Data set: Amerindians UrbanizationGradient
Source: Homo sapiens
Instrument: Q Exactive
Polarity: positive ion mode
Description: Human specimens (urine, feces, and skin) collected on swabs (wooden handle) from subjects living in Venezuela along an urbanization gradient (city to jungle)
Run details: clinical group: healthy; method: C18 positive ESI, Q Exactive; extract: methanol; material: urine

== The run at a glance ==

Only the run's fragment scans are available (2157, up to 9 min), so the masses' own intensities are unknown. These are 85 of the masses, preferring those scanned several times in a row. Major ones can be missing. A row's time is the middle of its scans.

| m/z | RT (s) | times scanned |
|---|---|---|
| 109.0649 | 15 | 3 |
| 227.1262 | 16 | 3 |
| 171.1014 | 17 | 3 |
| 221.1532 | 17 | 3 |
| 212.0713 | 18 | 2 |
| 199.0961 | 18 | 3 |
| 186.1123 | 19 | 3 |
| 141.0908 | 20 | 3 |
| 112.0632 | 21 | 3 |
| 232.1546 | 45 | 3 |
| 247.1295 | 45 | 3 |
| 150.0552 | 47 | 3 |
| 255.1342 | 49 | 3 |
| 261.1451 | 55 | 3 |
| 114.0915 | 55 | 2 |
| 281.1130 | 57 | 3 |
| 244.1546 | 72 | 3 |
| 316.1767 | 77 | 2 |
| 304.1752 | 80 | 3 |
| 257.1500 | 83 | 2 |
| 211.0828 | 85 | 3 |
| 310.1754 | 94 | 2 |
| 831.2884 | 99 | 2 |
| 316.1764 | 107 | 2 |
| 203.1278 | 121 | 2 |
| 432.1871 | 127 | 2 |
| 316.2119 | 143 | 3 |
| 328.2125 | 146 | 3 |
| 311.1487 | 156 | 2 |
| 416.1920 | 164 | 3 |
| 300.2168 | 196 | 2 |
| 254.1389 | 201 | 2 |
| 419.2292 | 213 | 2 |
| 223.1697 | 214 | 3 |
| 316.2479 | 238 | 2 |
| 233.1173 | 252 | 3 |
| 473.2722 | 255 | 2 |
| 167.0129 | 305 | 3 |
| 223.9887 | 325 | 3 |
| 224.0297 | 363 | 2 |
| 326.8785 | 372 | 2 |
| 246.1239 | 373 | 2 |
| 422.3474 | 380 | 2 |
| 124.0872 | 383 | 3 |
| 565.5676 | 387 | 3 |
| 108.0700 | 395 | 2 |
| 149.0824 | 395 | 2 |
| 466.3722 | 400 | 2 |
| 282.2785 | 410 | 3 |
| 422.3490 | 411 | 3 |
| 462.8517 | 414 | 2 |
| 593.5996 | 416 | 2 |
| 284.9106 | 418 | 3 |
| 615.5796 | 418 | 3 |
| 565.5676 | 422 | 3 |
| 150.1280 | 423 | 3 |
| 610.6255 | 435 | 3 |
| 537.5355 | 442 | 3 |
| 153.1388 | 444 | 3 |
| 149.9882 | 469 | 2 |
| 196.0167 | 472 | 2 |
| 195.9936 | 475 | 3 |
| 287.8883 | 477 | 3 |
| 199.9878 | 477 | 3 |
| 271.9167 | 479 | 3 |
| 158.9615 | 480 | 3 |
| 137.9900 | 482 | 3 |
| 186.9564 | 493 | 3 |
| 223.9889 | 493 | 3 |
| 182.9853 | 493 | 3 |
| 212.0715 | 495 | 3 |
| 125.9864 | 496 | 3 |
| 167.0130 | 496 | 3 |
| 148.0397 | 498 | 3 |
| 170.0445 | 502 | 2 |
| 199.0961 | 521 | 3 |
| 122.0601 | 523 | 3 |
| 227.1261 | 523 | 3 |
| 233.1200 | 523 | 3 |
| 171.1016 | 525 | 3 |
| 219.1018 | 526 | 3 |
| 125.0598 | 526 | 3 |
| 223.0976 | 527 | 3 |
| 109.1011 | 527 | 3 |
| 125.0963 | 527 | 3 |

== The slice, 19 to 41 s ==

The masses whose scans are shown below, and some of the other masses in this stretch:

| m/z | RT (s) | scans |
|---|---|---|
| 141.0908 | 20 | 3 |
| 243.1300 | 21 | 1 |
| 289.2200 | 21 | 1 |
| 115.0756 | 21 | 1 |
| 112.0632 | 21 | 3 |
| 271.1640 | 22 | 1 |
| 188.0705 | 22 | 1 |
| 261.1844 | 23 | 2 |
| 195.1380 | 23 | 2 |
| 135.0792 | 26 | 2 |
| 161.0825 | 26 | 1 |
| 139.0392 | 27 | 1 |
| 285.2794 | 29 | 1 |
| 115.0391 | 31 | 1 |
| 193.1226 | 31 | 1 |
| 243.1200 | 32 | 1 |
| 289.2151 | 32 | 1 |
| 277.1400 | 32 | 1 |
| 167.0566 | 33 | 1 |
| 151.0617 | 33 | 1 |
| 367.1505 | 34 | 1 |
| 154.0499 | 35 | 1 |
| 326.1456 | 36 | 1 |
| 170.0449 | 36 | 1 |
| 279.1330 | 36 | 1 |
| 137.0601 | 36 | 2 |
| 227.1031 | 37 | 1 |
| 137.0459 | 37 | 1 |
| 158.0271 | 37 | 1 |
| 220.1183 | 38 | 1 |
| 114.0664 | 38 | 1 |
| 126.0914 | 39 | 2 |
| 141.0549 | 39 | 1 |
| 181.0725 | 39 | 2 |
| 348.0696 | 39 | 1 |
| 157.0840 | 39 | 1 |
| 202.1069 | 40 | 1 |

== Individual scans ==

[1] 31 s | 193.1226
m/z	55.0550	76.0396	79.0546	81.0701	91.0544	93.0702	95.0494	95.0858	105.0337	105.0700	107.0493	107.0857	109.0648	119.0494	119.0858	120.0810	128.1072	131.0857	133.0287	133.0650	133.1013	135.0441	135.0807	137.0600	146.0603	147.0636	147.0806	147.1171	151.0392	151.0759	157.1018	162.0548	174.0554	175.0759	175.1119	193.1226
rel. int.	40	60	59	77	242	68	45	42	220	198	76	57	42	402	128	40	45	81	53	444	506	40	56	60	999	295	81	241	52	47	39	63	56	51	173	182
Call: Ion formula C12H17O2+; adduct and structure open. Estimated probability 1.00.
Peak formulas, by exact mass: 79.0546 C6H7+ | 81.0701 C6H9+ | 91.0544 C7H7+ | 93.0702 C7H9+ | 95.0494 C6H7O+ (C6H10O lost) | 95.0858 C7H11+ (C5H6O2 lost) | 105.0337 C7H5O+ (C5H12O lost) | 105.0700 C8H9+ (C4H8O2 lost) | 107.0493 C7H7O+ (C5H10O lost) | 107.0857 C8H11+ (C4H6O2 lost) | 109.0648 C7H9O+ (C5H8O lost) | 119.0494 C8H7O+ (C4H10O lost) | 119.0858 C9H11+ (C3H6O2 lost) | 131.0857 C10H11+ (C2H6O2 lost) | 133.0650 C9H9O+ (C3H8O lost) | 133.1013 C10H13+ (C2H4O2 lost) | 135.0441 C8H7O2+ (C4H10 lost) | 135.0807 C9H11O+ (C3H6O lost) | 137.0600 C8H9O2+ (C4H8 lost) | 147.0806 C10H11O+ (C2H6O lost) | 147.1171 C11H15+ (CH2O2 lost) | 151.0759 C9H11O2+ (C3H6 lost) | 175.1119 C12H15O+ (H2O lost) | 193.1226 C12H17O2+ precursor
Chance of each structure: Jasmonic acid, CCC=CCC1C(=O)CCC1CC(=O)O as [M+H-H2O]+ 0.27 | CC1(C)C2CC=C(C=CC(=O)O)C1C2 as [M+H]+ 0.08 | not listed 0.65

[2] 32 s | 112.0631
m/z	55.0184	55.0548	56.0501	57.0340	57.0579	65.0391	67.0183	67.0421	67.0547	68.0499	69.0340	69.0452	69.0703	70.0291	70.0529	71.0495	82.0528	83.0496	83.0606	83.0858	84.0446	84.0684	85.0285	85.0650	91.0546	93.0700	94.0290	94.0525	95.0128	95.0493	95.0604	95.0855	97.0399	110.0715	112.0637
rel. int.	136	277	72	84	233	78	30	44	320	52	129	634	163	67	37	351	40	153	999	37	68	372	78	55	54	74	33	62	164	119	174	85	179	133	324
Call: Neutral losses: CO to 84.0684. Low-mass fragments fit 97.0399 C4H5N2O+, 95.0604 C5H7N2+, 84.0446 C4H6NO+, 83.0606 C4H7N2+, 83.0496 C5H7O+, 71.0495 C4H7O+, 70.0291 C3H4NO+, 69.0452 C3H5N2+, 69.0340 C4H5O+, 68.0499 C4H6N+, 67.0547 C5H7+, 65.0391 C5H5+, 57.0340 C3H5O+, 56.0501 C3H6N+, 55.0548 C4H7+, 55.0184 C3H3O+. No formula scored well. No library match.

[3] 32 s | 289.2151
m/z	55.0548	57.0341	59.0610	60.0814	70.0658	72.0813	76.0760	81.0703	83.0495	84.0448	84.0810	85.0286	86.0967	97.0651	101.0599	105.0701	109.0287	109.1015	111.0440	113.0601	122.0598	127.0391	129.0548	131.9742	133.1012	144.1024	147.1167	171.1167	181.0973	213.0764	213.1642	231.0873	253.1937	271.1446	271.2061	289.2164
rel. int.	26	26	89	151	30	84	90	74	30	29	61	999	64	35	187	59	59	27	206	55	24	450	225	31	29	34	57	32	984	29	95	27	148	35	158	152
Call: Tentative composition C19H29O2+. A better scan would help confirm this.

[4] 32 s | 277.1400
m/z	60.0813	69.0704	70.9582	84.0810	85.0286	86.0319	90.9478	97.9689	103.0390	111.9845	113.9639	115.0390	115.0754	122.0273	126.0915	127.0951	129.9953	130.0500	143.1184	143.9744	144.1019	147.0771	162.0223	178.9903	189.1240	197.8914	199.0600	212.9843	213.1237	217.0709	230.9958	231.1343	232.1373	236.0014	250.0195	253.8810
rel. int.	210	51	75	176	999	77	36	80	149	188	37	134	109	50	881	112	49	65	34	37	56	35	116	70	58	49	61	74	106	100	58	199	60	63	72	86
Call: Tentative composition C11H21N2O6+. Estimated probability 0.57.
Peak formulas, by exact mass: 60.0813 C3H10N+ | 69.0704 C5H9+ | 84.0810 C5H10N+ | 85.0286 C4H5O2+ | 103.0390 C4H7O3+ | 115.0390 C5H7O3+ | 115.0754 C6H11O2+ | 126.0915 C7H12NO+ | 130.0500 C5H8NO3+ | 144.1019 C7H14NO2+ | 189.1240 C8H17N2O3+ (C3H4O3 lost) | 199.0600 C9H11O5+ | 213.1237 C10H17N2O3+ (CH2O2 + H2O lost) | 217.0709 C9H13O6+ (C2H8N2 lost) | 231.1343 C10H19N2O4+ (CH2O2 lost)

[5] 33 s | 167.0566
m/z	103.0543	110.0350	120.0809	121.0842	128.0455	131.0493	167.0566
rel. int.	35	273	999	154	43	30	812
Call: Tentative composition C6H7N4O2+. A better scan would help confirm this. Much of the strong signal is not assigned to this ion.

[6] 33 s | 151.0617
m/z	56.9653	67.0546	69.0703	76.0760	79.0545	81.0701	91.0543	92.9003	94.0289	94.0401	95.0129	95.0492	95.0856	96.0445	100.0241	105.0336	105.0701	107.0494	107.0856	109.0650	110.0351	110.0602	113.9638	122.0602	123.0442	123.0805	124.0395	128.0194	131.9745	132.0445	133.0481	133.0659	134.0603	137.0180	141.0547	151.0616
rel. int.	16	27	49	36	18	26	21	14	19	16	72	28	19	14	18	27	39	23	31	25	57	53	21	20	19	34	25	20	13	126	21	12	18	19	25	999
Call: Tentative composition C6H7N4O+.

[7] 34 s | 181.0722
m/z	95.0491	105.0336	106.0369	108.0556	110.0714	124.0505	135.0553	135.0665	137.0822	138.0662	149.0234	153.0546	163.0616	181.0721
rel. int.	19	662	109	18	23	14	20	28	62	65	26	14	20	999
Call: Ion formula C7H9N4O2+; adduct and structure open.

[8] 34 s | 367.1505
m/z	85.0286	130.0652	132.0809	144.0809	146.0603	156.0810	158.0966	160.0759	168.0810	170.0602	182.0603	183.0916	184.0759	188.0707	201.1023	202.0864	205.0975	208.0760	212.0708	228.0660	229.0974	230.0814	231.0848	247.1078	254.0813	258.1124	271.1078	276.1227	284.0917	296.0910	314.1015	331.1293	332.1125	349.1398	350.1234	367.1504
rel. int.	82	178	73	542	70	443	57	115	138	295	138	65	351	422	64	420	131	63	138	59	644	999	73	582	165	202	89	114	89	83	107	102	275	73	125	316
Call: Neutral losses: NH3 to 350.1234, H2O + NH3 to 332.1125, 2 H2O to 331.1293, C6H10O5 to 205.0975. Formula candidates: C17H23N2O7+ 0.86. Top candidate: [M+H]+ of C17H22N2O7. If C17H23N2O7+: assigned product ions: 350.1234 C17H20NO7+, 349.1398 C17H21N2O6+, 332.1125 C17H18NO6+, 331.1293 C17H19N2O5+, 314.1015 C17H16NO5+, 296.0910 C17H14NO4+, 284.0917 C16H14NO4+, 276.1227 C15H18NO4+, 271.1078 C15H15N2O3+, 258.1124 C15H16NO3+, 254.0813 C15H12NO3+, 247.1078 C13H15N2O3+, 230.0814 C13H12NO3+, 229.0974 C13H13N2O2+, 208.0760 C14H10NO+, 205.0975 C11H13N2O2+, 202.0864 C12H12NO2+, 201.1023 C12H13N2O+, 188.0707 C11H10NO2+, 184.0759 C12H10NO+, 183.0916 C12H11N2+, 182.0603 C12H8NO+, 170.0602 C11H8NO+, 168.0810 C12H10N+, 160.0759 C10H10NO+, 158.0966 C11H12N+, 156.0810 C11H10N+, 146.0603 C9H8NO+, 144.0809 C10H10N+, 132.0809 C9H10N+, 130.0652 C9H8N+, 85.0286 C4H5O2+. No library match.

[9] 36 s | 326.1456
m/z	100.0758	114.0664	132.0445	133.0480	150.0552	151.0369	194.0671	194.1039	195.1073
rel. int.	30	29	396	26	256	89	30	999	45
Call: Neutral losses: C5H8O4 to 194.1039. Formula candidates: C13H28NO4S2+ 0.08. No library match.

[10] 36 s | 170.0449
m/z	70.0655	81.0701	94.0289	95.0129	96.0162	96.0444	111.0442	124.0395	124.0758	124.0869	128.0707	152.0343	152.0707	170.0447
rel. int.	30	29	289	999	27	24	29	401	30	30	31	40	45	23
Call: Likely N-(2-furoyl)glycine, O=C(O)CNC(=O)c1ccco1 (C7H7NO4, [M+H]+). Estimated probability 0.80.
Peak formulas, by exact mass: 94.0289 C5H4NO+ (C2H4O3 lost) | 95.0129 C5H3O2+ (piece *C(=O)c1ccco1) | 124.0395 C6H6NO2+ (CH2O2 lost) | 152.0343 C7H6NO3+ (H2O lost) | 170.0447 C7H8NO4+ precursor
Chance of each structure for C7H7NO4 [M+H]+: N-(2-furoyl)glycine, O=C(O)CNC(=O)c1ccco1 0.80 | not listed 0.20

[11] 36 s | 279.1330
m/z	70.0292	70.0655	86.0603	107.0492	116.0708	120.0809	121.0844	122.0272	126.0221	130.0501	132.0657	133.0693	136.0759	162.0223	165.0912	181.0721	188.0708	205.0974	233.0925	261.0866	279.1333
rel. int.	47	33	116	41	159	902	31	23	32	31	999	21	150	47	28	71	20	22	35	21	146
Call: Tentatively NC(Cc1ccccc1)C(=O)N1CC(O)CC1C(=O)O or a related isomer (C14H18N2O4, [M+H]+). Estimated probability 0.68.
Peak formulas, by exact mass: 70.0292 C3H4NO+ | 86.0603 C4H8NO+ | 107.0492 C7H7O+ | 116.0708 C5H10NO2+ | 120.0809 C8H10N+ | 132.0657 C5H10NO3+ | 136.0759 C8H10NO+ | 279.1333 C14H19N2O4+ precursor

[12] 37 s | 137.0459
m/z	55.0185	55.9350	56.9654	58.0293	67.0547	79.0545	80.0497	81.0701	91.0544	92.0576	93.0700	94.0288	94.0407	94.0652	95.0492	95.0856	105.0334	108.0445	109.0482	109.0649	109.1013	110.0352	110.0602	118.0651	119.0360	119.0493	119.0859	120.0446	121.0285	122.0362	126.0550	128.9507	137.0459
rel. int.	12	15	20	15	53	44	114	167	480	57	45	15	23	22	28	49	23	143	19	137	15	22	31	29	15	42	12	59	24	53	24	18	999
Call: Likely formula C5H4N4O ([M+H]+, ion C5H5N4O+).

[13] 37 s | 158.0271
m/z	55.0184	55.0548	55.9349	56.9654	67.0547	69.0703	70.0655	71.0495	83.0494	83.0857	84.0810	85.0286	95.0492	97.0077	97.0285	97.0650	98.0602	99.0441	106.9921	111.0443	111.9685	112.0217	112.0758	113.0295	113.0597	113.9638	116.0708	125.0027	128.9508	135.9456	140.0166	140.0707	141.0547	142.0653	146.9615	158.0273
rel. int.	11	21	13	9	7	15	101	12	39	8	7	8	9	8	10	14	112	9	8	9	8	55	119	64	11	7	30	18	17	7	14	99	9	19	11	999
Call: Tentative composition C6H8NO2S+. This spectrum alone may not be enough to confirm it. Estimated probability 0.73.
Peak formulas, by exact mass: 55.0184 C3H3O+ | 55.0548 C4H7+ | 67.0547 C5H7+ (CHNO2S lost) | 70.0655 C4H8N+ (C2O2S lost) | 71.0495 C4H7O+ (C2HNOS lost) | 83.0494 C5H7O+ (CHNOS lost) | 85.0286 C4H5O2+ (C2H3NS lost) | 95.0492 C6H7O+ (HNOS lost) | 97.0285 C5H5O2+ (CH3NS lost) | 98.0602 C5H8NO+ (COS lost) | 99.0441 C5H7O2+ (CHNS lost) | 111.0443 C6H7O2+ (HNS lost) | 112.0217 C5H6NS+ (CH2O2 lost) | 113.9638 C3NO2S+ (C3H8 lost) | 140.0166 C6H6NOS+ (H2O lost) | 158.0273 C6H8NO2S+ precursor
Chance of each structure for C6H7NO2S [M+H]+: Cc1ncsc1CC(=O)O 0.23 | 2-(1-methylidene-1,3-thiazol-5-yl)acetic acid, C=S1C=NC=C1CC(=O)O 0.04 | not listed 0.73

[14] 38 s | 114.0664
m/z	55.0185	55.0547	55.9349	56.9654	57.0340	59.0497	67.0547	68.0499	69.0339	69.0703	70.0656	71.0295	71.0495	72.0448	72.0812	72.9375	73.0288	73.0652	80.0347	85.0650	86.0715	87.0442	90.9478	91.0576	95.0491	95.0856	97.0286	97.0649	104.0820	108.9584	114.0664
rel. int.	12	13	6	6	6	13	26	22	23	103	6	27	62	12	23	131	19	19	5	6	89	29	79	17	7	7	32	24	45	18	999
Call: Likely formula C4H7N3O ([M+H]+, ion C4H8N3O+).

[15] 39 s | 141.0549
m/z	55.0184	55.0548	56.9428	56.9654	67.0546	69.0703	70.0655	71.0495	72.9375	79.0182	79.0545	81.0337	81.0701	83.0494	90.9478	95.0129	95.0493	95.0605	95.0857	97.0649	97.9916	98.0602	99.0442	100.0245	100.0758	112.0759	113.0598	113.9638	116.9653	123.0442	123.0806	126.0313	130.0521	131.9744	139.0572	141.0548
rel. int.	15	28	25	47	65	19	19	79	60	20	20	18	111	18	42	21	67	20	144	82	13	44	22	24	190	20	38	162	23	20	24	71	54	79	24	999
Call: Ion formula C7H9O3+; adduct and structure open.

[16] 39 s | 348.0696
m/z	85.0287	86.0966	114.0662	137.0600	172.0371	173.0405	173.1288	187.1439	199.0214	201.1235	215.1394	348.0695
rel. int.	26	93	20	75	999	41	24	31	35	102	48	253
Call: Likely formula C14H15NO8 ([M+Na]+, ion C14H15NNaO8+). Estimated probability 0.84.
Peak formulas, by exact mass: 137.0600 C8H9O2+ | 172.0371 C8H7NNaO2+ | 348.0695 C14H15NNaO8+ precursor
Chance of each structure for C14H15NO8 [M+Na]+: Dihyroxy-1H-indole glucuronide I, O=C(O)C1OC(Oc2cc3[nH]ccc3cc2O)C(O)C(O)C1O 0.08 | O=C1Nc2ccccc2C1OC1OC(C(=O)O)C(O)C(O)C1O (in silico) 0.05 | not listed 0.87

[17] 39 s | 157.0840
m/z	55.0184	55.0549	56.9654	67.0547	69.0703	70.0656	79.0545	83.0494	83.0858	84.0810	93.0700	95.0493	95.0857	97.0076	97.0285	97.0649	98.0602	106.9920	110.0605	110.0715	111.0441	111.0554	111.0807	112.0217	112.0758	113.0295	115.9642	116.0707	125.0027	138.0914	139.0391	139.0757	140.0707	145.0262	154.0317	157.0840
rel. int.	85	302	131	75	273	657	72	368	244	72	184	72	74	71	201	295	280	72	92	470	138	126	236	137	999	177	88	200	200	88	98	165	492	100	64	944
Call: Low-mass fragments fit 116.0707 C5H10NO2+, 111.0554 C5H7N2O+, 110.0605 C6H8NO+, 84.0810 C5H10N+, 83.0494 C5H7O+. No formula scored well. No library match.

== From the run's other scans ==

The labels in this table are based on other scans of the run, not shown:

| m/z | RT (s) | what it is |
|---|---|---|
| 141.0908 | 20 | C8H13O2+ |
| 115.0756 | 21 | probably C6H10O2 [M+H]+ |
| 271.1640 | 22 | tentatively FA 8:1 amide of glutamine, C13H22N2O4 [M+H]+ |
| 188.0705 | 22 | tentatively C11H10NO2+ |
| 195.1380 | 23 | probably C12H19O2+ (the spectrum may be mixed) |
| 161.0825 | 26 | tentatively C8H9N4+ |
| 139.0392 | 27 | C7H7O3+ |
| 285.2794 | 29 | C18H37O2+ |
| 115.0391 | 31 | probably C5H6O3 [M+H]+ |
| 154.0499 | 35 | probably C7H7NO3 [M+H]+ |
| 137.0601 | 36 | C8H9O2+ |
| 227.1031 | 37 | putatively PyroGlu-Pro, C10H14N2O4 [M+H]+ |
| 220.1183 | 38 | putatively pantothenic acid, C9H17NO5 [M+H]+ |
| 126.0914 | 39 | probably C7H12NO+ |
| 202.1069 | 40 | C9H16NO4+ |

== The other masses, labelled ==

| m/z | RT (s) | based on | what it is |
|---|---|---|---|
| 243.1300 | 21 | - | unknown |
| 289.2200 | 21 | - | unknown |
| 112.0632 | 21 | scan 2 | unknown |
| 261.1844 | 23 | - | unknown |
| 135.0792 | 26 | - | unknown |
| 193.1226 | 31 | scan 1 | C12H17O2+ |
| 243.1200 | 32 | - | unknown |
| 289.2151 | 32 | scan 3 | tentatively C19H29O2+ |
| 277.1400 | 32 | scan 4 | tentatively C11H21N2O6+ |
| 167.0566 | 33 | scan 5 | tentatively C6H7N4O2+ (the spectrum may be mixed) |
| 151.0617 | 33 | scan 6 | tentatively C6H7N4O+ |
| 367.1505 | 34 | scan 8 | unknown |
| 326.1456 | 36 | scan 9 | unknown |
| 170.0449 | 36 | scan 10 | likely N-(2-furoyl)glycine, C7H7NO4 [M+H]+ |
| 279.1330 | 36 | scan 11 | tentatively NC(Cc1ccccc1)C(=O)N1CC(O)CC1C(=O)O or an isomer, C14H18N2O4 [M+H]+ |
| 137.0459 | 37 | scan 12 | probably C5H4N4O [M+H]+ |
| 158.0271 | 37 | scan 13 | tentatively C6H8NO2S+ |
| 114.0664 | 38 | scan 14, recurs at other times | probably C4H7N3O [M+H]+ (perhaps background, or a peak's tail) |
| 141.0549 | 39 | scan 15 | probably C7H9O3+ |
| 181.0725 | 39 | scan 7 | probably C7H9N4O2+ |
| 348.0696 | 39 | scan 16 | probably C14H15NO8 [M+Na]+ |
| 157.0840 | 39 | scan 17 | unknown |